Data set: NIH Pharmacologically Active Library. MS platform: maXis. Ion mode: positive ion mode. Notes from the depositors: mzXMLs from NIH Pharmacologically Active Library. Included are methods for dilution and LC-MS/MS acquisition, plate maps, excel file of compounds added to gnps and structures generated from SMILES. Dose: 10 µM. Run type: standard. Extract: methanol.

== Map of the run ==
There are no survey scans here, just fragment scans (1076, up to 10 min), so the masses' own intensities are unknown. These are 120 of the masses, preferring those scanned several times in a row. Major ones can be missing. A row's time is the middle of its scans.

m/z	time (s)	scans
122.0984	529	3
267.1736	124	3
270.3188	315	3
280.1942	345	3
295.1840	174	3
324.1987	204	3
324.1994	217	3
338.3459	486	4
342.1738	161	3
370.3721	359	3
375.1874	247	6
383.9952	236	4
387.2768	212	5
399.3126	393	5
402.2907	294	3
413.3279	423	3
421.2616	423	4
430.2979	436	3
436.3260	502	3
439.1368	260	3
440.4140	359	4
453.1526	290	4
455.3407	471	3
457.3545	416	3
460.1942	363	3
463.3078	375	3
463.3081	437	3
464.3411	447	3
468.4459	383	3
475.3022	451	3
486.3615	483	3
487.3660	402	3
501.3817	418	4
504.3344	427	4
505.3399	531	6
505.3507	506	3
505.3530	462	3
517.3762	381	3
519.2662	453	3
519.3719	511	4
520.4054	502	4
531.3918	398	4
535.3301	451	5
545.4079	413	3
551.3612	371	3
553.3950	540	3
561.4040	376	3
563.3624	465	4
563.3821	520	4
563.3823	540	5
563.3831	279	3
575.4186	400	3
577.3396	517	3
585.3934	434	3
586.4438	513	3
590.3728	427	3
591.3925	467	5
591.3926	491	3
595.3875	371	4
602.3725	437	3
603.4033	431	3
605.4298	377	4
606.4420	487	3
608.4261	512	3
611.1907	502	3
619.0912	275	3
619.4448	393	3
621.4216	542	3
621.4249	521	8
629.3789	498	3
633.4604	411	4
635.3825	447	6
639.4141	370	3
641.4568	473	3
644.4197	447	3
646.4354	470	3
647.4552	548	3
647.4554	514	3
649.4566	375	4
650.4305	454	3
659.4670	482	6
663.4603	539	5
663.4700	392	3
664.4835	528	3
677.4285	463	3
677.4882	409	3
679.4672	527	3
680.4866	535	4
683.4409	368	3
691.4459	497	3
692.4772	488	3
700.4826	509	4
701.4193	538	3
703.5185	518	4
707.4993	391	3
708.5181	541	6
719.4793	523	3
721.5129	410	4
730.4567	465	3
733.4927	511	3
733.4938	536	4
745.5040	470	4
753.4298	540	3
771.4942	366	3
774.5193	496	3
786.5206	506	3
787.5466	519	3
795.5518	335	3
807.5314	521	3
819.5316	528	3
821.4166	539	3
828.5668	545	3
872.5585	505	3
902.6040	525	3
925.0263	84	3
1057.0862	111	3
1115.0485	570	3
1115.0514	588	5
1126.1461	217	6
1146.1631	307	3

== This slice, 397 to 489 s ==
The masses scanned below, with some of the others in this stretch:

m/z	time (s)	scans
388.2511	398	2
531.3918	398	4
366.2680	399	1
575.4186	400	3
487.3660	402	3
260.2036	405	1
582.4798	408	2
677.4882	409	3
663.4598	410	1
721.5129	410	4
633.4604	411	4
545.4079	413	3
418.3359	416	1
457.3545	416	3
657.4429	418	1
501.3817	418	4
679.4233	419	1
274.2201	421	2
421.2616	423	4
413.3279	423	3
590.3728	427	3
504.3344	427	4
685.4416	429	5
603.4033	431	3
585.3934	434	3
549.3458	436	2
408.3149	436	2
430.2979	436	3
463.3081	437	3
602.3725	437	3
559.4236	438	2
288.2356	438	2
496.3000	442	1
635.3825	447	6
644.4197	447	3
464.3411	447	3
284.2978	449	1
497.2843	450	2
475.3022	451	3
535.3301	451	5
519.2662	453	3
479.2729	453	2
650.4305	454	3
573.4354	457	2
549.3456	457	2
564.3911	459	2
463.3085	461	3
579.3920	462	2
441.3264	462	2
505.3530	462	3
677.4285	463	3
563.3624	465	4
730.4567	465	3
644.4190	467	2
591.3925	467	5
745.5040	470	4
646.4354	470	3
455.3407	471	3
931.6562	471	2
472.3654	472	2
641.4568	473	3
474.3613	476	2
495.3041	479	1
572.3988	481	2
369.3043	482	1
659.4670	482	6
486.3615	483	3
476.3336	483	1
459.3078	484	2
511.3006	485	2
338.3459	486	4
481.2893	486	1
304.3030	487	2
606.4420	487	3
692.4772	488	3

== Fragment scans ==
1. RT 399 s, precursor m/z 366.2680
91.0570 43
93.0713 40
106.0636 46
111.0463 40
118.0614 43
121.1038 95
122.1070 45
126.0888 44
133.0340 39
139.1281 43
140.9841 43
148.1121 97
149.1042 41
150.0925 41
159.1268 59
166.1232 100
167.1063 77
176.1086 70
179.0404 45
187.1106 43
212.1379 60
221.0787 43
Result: Ion formula probably C21H36NO4+. This scan alone may not settle the call. Confidence 0.89.
Peak formulas, by exact mass:
  93.0713 C7H9+
  106.0636 C7H8N+
  148.1121 C10H14N+
  150.0925 C9H12NO+
  166.1232 C10H16NO+
  167.1063 C10H15O2+
  176.1086 C11H14NO+
  187.1106 C13H15O+

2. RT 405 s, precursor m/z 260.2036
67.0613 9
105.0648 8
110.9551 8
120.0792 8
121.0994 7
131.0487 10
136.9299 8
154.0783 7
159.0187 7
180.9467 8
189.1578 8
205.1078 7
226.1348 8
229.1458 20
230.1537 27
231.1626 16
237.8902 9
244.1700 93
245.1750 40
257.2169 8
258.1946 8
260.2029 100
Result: Ion formula probably C17H26NO+. This scan alone may not settle the call. Confidence 0.76.
Peak formulas, by exact mass:
  120.0792 C8H10N+
  121.0994 C9H13+
  131.0487 C9H7O+
  230.1537 C15H20NO+ loss of C2H6
  244.1700 C16H22NO+ loss of CH4
  260.2029 C17H26NO+ (precursor)

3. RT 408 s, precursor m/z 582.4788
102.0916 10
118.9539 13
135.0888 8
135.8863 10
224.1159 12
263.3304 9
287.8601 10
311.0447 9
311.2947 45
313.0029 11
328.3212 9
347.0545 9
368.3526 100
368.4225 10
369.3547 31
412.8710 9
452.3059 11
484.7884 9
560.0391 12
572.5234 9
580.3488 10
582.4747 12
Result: Ion formula probably C34H64NO6+. This scan alone may not settle the call. Confidence 0.81.
Peak formulas, by exact mass:
  102.0916 C5H12NO+
  311.2947 C20H39O2+
  328.3212 C20H42NO2+
  368.3526 C23H46NO2+
  368.4225 C25H54N+
  582.4747 C34H64NO6+ (precursor)

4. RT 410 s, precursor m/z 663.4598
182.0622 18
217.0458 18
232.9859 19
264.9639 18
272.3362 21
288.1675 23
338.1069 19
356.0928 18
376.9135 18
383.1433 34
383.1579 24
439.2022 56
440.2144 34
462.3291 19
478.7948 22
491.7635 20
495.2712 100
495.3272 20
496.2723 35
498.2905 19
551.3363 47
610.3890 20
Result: Ion formula probably C42H64O4P+. Much of the strong signal is not assigned to this ion.

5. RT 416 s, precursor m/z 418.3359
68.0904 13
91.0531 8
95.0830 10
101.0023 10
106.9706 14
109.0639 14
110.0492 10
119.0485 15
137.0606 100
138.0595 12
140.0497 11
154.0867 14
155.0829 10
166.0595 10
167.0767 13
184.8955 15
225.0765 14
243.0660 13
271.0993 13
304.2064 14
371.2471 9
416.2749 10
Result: Probably FA 18:1 amide of dopamine, C26H43NO3, as [M+H]+.

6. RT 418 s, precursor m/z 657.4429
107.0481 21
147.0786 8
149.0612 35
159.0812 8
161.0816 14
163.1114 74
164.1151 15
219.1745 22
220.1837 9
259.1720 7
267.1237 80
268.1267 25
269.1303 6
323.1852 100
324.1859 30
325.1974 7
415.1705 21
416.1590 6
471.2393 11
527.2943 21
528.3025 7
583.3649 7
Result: Tentatively CC(C)(C)c1cc(CCC(=O)OCC(CO)(CO)COC(=O)CCc2cc(C(C)(C)C)c(O)c(C(C)(C)C)c2)cc(C(C)(C)C)c1O (C39H60O8, [M+H]+). Confidence 0.62.
Peak formulas, by exact mass:
  107.0481 C7H7O+
  147.0786 C10H11O+
  159.0812 C11H11O+
  161.0816 C7H13O4+
  163.1114 C11H15O+
  219.1745 C15H23O+
  267.1237 C14H19O5+
  323.1852 C18H27O5+
  415.1705 C23H27O7+
  471.2393 C27H35O7+
  527.2943 C31H43O7+
  583.3649 C35H51O7+ loss of C4H10O
Candidates for C39H60O8 [M+H]+, with the chance of each:
  CC(C)(C)c1cc(CCC(=O)OCC(CO)(CO)COC(=O)CCc2cc(C(C)(C)C)c(O)c(C(C)(C)C)c2)cc(C(C)(C)C)c1O: 62%
  CC(C)(C)c1cc(CCC(=O)OCC(C)(COC(=O)CCc2cc(C(C)(C)C)c(O)c(C(C)(C)C)c2)C(O)O)cc(C(C)(C)C)c1O: 7%
  none of these: 31%

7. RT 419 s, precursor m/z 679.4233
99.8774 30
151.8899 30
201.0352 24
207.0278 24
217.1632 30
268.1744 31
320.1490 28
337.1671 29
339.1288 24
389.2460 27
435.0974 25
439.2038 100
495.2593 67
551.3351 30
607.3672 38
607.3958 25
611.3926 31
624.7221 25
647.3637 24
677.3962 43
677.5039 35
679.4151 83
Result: Elutes with scan 6, and the two masses fit one molecule, C39H60O8, as [M+H]+ there and [M+Na]+ here. So this ion is probably C39H60NaO8+.

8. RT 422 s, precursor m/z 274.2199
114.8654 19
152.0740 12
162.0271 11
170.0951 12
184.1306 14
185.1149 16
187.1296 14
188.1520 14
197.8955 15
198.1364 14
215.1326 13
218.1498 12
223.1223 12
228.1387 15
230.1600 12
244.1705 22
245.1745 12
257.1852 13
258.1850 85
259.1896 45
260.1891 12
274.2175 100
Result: Ion formula probably C18H28NO+. This scan alone may not settle the call.

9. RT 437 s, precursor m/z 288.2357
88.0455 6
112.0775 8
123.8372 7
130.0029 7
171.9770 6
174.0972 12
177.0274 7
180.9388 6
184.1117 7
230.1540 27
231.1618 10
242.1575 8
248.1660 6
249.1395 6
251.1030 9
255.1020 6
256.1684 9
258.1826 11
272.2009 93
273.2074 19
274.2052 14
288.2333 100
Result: Ion formula probably C19H30NO+. This scan alone may not settle the call. Confidence 0.74.
Peak formulas, by exact mass:
  230.1540 C15H20NO+ loss of C4H10
  258.1826 C17H24NO+ loss of C2H6
  272.2009 C18H26NO+ loss of CH4
  288.2333 C19H30NO+ (precursor)

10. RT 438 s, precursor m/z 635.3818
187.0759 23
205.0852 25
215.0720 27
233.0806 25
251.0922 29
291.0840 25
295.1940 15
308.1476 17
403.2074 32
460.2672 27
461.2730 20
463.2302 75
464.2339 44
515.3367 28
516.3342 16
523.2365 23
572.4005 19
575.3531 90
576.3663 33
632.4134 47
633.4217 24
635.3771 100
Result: C33H56NaO10+; most likely C33H56O10 as [M+Na]+. No structure assigned. Confidence 0.76.
Peak formulas, by exact mass:
  187.0759 C12H11O2+
  215.0720 C13H11O3+
  233.0806 C13H13O4+
  251.0922 C13H15O5+
  403.2074 C21H32NaO6+
  463.2302 C23H36NaO8+
  575.3531 C31H52NaO8+ loss of C2H4O2
  635.3771 C33H56NaO10+ (precursor)

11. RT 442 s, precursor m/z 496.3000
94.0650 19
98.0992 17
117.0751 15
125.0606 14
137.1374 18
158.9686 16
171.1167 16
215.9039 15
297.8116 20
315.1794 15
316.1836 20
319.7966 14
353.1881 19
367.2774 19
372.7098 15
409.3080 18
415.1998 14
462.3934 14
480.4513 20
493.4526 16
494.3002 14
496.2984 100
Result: Ion formula probably C28H44NNaO3P+. Another ion of the same compound would help confirm this.

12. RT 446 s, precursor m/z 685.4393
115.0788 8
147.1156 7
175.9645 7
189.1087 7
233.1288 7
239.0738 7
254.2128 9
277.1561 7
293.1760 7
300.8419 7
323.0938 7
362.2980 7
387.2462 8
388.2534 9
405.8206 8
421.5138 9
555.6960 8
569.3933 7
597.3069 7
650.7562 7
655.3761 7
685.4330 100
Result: Ion formula probably C42H63NaO4P+. Another ion of the same compound would help confirm this.

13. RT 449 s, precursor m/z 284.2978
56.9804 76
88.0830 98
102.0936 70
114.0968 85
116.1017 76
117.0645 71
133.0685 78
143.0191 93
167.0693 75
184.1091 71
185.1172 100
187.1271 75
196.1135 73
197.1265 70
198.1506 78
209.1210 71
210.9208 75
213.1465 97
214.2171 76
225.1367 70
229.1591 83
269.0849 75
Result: Ion formula probably C18H38NO+. This scan alone may not settle the call. Much of the strong signal is not assigned to this ion.

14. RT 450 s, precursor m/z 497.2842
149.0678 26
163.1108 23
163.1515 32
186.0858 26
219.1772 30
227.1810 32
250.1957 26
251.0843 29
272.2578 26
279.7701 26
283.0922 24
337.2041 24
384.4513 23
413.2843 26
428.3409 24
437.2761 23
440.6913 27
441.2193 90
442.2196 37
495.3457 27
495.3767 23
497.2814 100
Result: Ion formula probably C28H43NaO4P+. Another ion of the same compound would help confirm this.

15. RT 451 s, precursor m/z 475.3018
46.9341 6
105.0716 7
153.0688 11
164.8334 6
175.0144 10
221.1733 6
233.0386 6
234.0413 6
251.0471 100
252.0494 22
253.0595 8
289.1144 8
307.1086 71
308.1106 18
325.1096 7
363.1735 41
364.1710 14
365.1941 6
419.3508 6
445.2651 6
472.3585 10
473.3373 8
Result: Tentatively bis(2,4-ditert-butylphenyl) hydrogen phosphate, CC(C)(C)c1ccc(OP(=O)(O)Oc2ccc(C(C)(C)C)cc2C(C)(C)C)c(C(C)(C)C)c1 (C28H43O4P, [M+H]+). This scan alone may not settle the call. Confidence 0.61.
Peak formulas, by exact mass:
  175.0144 C6H8O4P+
  253.0595 C12H14O4P+
  307.1086 C16H20O4P+
  363.1735 C20H28O4P+
Candidates for C28H43O4P [M+H]+, with the chance of each:
  bis(2,4-ditert-butylphenyl) hydrogen phosphate, CC(C)(C)c1ccc(OP(=O)(O)Oc2ccc(C(C)(C)C)cc2C(C)(C)C)c(C(C)(C)C)c1: 61%
  none of these: 39%

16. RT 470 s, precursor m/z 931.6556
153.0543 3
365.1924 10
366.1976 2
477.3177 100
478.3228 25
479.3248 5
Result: Ion formula probably C52H92NaO12+. Confidence 0.66.

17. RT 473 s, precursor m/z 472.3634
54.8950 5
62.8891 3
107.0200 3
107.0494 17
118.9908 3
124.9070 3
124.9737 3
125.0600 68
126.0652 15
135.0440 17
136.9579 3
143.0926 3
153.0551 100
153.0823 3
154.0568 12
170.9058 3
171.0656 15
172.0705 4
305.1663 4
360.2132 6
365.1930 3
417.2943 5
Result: C26H50NO6+; most likely C26H46O6 as [M+NH4]+. No structure assigned. Confidence 0.84.
Peak formulas, by exact mass:
  107.0494 C7H7O+
  125.0600 C7H9O2+
  135.0440 C8H7O2+
  153.0551 C8H9O3+
  171.0656 C8H11O4+

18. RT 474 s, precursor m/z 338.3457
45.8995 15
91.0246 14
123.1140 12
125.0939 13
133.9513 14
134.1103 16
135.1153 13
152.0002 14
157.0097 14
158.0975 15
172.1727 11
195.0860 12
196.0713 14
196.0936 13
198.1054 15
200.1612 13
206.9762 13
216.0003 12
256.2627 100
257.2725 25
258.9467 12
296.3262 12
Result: Ion formula probably C22H44NO+. This scan alone may not settle the call. Much of the strong signal is not assigned to this ion.

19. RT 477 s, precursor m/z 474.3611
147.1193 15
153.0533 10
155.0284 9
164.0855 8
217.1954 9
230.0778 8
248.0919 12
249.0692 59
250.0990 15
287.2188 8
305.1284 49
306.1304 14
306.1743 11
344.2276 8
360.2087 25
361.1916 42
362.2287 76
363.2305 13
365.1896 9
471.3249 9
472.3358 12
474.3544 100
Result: Ion formula probably C26H50NO6+. What was isolated is the M+2 isotope of that ion.

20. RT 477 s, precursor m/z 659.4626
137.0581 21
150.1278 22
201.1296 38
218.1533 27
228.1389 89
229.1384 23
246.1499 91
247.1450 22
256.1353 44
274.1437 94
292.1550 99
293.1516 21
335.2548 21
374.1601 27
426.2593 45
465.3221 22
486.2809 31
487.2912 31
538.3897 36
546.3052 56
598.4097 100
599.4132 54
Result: C36H64N2NaO7+; most likely C36H64N2O7 as [M+Na]+. No structure assigned. This scan alone may not settle the call. Confidence 0.79.
Peak formulas, by exact mass:
  150.1278 C10H16N+
  228.1389 C15H18NO+
  229.1384 C10H22NaO4+
  246.1499 C15H20NO2+
  292.1550 C16H22NO4+
  374.1601 C18H25NNaO6+
  426.2593 C24H37NNaO4+
  486.2809 C26H41NNaO6+
  598.4097 C34H57NNaO6+ loss of C2H7NO

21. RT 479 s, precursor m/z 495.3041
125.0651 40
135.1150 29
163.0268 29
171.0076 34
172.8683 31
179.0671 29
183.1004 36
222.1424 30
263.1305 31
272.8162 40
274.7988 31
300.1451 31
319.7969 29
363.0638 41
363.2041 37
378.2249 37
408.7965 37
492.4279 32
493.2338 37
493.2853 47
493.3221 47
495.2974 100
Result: Ion formula probably C29H45NaO3P+. Another ion of the same compound would help confirm this. Much of the strong signal is not assigned to this ion.

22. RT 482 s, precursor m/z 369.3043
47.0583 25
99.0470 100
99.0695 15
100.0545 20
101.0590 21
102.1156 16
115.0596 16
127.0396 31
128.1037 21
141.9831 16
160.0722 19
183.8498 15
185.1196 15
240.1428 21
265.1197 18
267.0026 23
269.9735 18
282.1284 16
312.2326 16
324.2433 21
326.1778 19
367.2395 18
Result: Ion formula probably C22H41O4+. This scan alone may not settle the call. Much of the strong signal is not assigned to this ion.

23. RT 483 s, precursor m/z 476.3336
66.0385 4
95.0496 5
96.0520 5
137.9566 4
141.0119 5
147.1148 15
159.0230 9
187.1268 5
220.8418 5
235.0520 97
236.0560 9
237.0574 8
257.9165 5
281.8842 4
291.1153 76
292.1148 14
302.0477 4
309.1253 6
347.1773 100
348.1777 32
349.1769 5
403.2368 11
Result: Tentatively bis(2,4-ditert-butylphenyl) hydrogen phosphite, CC(C)(C)c1ccc(OP(O)Oc2ccc(C(C)(C)C)cc2C(C)(C)C)c(C(C)(C)C)c1 (C28H43O3P, [M+NH4]+). Confidence 0.54. Class: Benzene and substituted derivatives.
Peak formulas, by exact mass:
  147.1148 C11H15+
  291.1153 C16H20O3P+
  347.1773 C20H28O3P+
  403.2368 C24H36O3P+ loss of C4H11N
Candidates for C28H43O3P [M+NH4]+, with the chance of each:
  bis(2,4-ditert-butylphenyl) hydrogen phosphite, CC(C)(C)c1ccc(OP(O)Oc2ccc(C(C)(C)C)cc2C(C)(C)C)c(C(C)(C)C)c1: 54%
  none of these: 46%

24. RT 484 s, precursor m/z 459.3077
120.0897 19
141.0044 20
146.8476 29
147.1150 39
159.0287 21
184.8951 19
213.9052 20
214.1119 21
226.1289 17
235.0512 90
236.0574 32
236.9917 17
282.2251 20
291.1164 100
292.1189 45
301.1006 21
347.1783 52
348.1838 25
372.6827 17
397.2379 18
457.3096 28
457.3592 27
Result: Comes out with scan 23, and together they fit one molecule, C28H43O3P, as [M+NH4]+ there and [M+H]+ here. That would make the ion C28H44O3P+.
Peak formulas, by exact mass:
  147.1150 C11H15+
  291.1164 C16H20O3P+
  347.1783 C20H28O3P+
Candidates for C28H43O3P [M+H]+, with the chance of each:
  bis(2,4-ditert-butylphenyl) hydrogen phosphite, CC(C)(C)c1ccc(OP(O)Oc2ccc(C(C)(C)C)cc2C(C)(C)C)c(C(C)(C)C)c1: 40%
  bis(3,5-ditert-butylphenyl) hydrogen phosphite, CC(C)(C)c1cc(OP(O)Oc2cc(C(C)(C)C)cc(C(C)(C)C)c2)cc(C(C)(C)C)c1: 3%
  bis(3,4-ditert-butylphenyl) hydrogen phosphite, CC(C)(C)c1ccc(OP(O)Oc2ccc(C(C)(C)C)c(C(C)(C)C)c2)cc1C(C)(C)C: 3%
  none of these: 54%

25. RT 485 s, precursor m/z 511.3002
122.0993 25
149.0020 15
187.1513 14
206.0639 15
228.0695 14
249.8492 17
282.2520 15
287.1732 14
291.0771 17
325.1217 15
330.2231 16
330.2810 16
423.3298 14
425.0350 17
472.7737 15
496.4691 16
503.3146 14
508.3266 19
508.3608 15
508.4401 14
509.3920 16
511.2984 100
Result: Ion formula probably C29H45NaO4P+. Another ion of the same compound would help confirm this. Much of the strong signal is not assigned to this ion.

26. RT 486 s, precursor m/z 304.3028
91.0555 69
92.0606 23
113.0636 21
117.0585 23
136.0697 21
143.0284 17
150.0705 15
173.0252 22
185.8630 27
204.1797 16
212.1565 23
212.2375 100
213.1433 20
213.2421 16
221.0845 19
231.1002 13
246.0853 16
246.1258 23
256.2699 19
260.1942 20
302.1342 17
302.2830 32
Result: Ion formula probably C21H38N+. Much of the strong signal is not assigned to this ion.

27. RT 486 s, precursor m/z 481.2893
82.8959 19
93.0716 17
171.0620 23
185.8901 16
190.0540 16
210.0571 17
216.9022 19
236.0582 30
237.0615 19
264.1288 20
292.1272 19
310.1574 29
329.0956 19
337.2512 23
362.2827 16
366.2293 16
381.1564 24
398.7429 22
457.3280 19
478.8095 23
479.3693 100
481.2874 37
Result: Comes out with scan 23, and the two masses fit one molecule, C28H43O3P, as [M+NH4]+ there and [M+Na]+ here. That would make the ion C28H43NaO3P+.

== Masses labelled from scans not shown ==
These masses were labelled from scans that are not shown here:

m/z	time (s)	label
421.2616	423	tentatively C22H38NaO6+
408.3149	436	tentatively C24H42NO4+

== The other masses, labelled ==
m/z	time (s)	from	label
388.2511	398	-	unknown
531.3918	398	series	probably an ethoxylated polymer, one of a series 44.026 Da apart in neutral mass
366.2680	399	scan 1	tentatively C21H36NO4+
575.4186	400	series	probably an ethoxylated polymer, one of a series 44.026 Da apart in neutral mass
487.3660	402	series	probably an ethoxylated polymer, one of a series 44.026 Da apart in neutral mass
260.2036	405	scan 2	tentatively C17H26NO+
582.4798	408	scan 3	tentatively C34H64NO6+
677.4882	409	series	probably an ethoxylated polymer, one of a series 44.026 Da apart in neutral mass
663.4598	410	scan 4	tentatively C42H64O4P+ (the spectrum may be mixed)
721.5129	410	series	probably an ethoxylated polymer, one of a series 44.026 Da apart in neutral mass
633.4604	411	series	probably an ethoxylated polymer, one of a series 44.026 Da apart in neutral mass
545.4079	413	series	probably an ethoxylated polymer, one of a series 44.026 Da apart in neutral mass
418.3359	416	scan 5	likely FA 18:1 amide of dopamine, C26H43NO3 [M+H]+
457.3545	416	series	probably an ethoxylated polymer, one of a series 44.026 Da apart in neutral mass
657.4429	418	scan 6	tentatively CC(C)(C)c1cc(CCC(=O)OCC(CO)(CO)COC(=O)CCc2cc(C(C)(C)C)c(O)c(C(C)(C)C)c2)cc(C(C)(C)C)c1O, C39H60O8 [M+H]+, usually a lab contaminant
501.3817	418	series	probably an ethoxylated polymer, one of a series 44.026 Da apart in neutral mass
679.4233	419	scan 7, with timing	probably [M+Na]+ of the molecule that gives 657.4429 (C39H60O8), usually a lab contaminant
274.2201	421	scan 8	tentatively C18H28NO+
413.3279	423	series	probably an ethoxylated polymer, one of a series 44.026 Da apart in neutral mass
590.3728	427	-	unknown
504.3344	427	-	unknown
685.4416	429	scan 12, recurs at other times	tentatively C42H63NaO4P+ (perhaps background, or a peak's tail)
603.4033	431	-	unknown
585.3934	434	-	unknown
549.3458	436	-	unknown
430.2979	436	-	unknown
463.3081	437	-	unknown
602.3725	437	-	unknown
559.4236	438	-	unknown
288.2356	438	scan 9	tentatively C19H30NO+
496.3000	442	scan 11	tentatively C28H44NNaO3P+
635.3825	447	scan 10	probably C33H56O10 [M+Na]+
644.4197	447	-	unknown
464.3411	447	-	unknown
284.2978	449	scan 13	tentatively C18H38NO+ (the spectrum may be mixed)
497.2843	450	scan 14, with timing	probably [M+Na]+ of the molecule that gives 475.3022 (C28H43O4P), usually a lab contaminant
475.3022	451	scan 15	tentatively bis(2,4-ditert-butylphenyl) hydrogen phosphate, C28H43O4P [M+H]+, usually a lab contaminant
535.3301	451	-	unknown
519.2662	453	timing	probably [M+2Na-H]+ of the molecule that gives 475.3022 (C28H43O4P), usually a lab contaminant
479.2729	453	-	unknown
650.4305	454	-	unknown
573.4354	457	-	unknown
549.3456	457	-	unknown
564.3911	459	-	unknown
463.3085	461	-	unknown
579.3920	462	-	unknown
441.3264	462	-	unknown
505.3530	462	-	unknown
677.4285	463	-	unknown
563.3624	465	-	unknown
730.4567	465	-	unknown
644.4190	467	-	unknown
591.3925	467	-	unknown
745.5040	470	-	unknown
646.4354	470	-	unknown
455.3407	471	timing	probably [M+H]+ of the molecule that gives 472.3654 (C26H46O6)
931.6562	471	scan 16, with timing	probably [2M+Na]+ of the molecule that gives 472.3654 (C26H46O6)
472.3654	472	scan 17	probably C26H46O6 [M+NH4]+
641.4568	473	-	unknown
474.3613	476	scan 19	perhaps an isotope peak of C26H50NO6+
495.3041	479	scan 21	tentatively C29H45NaO3P+ (the spectrum may be mixed)
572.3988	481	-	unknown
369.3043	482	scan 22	tentatively C22H41O4+ (the spectrum may be mixed)
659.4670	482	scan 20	probably C36H64N2O7 [M+Na]+
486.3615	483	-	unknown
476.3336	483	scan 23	tentatively bis(2,4-ditert-butylphenyl) hydrogen phosphite, C28H43O3P [M+NH4]+, usually a lab contaminant
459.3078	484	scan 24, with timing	probably [M+H]+ of the molecule that gives 476.3336 (C28H43O3P), usually a lab contaminant
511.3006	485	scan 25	tentatively C29H45NaO4P+ (the spectrum may be mixed)
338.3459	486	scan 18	tentatively C22H44NO+ (the spectrum may be mixed)
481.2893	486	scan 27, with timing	probably [M+Na]+ of the molecule that gives 476.3336 (C28H43O3P), usually a lab contaminant
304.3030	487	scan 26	tentatively C21H38N+ (the spectrum may be mixed)
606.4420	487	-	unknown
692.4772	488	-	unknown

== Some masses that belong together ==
- At 418 s, 2 masses probably come from one molecule, tentatively CC(C)(C)c1cc(CCC(=O)OCC(CO)(CO)COC(=O)CCc2cc(C(C)(C)C)c(O)c(C(C)(C)C)c2)cc(C(C)(C)C)c1O (C39H60O8), usually a lab contaminant: 657.4429 [M+H]+ and 679.4233 [M+Na]+.
- At 451 s, 3 masses probably come from one molecule, tentatively bis(2,4-ditert-butylphenyl) hydrogen phosphate (C28H43O4P), usually a lab contaminant: 475.3022 [M+H]+, 497.2843 [M+Na]+ and 519.2662 [M+2Na-H]+.
- At 472 s, 3 masses probably come from one molecule, C26H46O6: 472.3654 [M+NH4]+, 455.3407 [M+H]+ and 931.6562 [2M+Na]+.
- At 483 s, 3 masses probably come from one molecule, tentatively bis(2,4-ditert-butylphenyl) hydrogen phosphite (C28H43O3P), usually a lab contaminant: 476.3336 [M+NH4]+, 459.3078 [M+H]+ and 481.2893 [M+Na]+.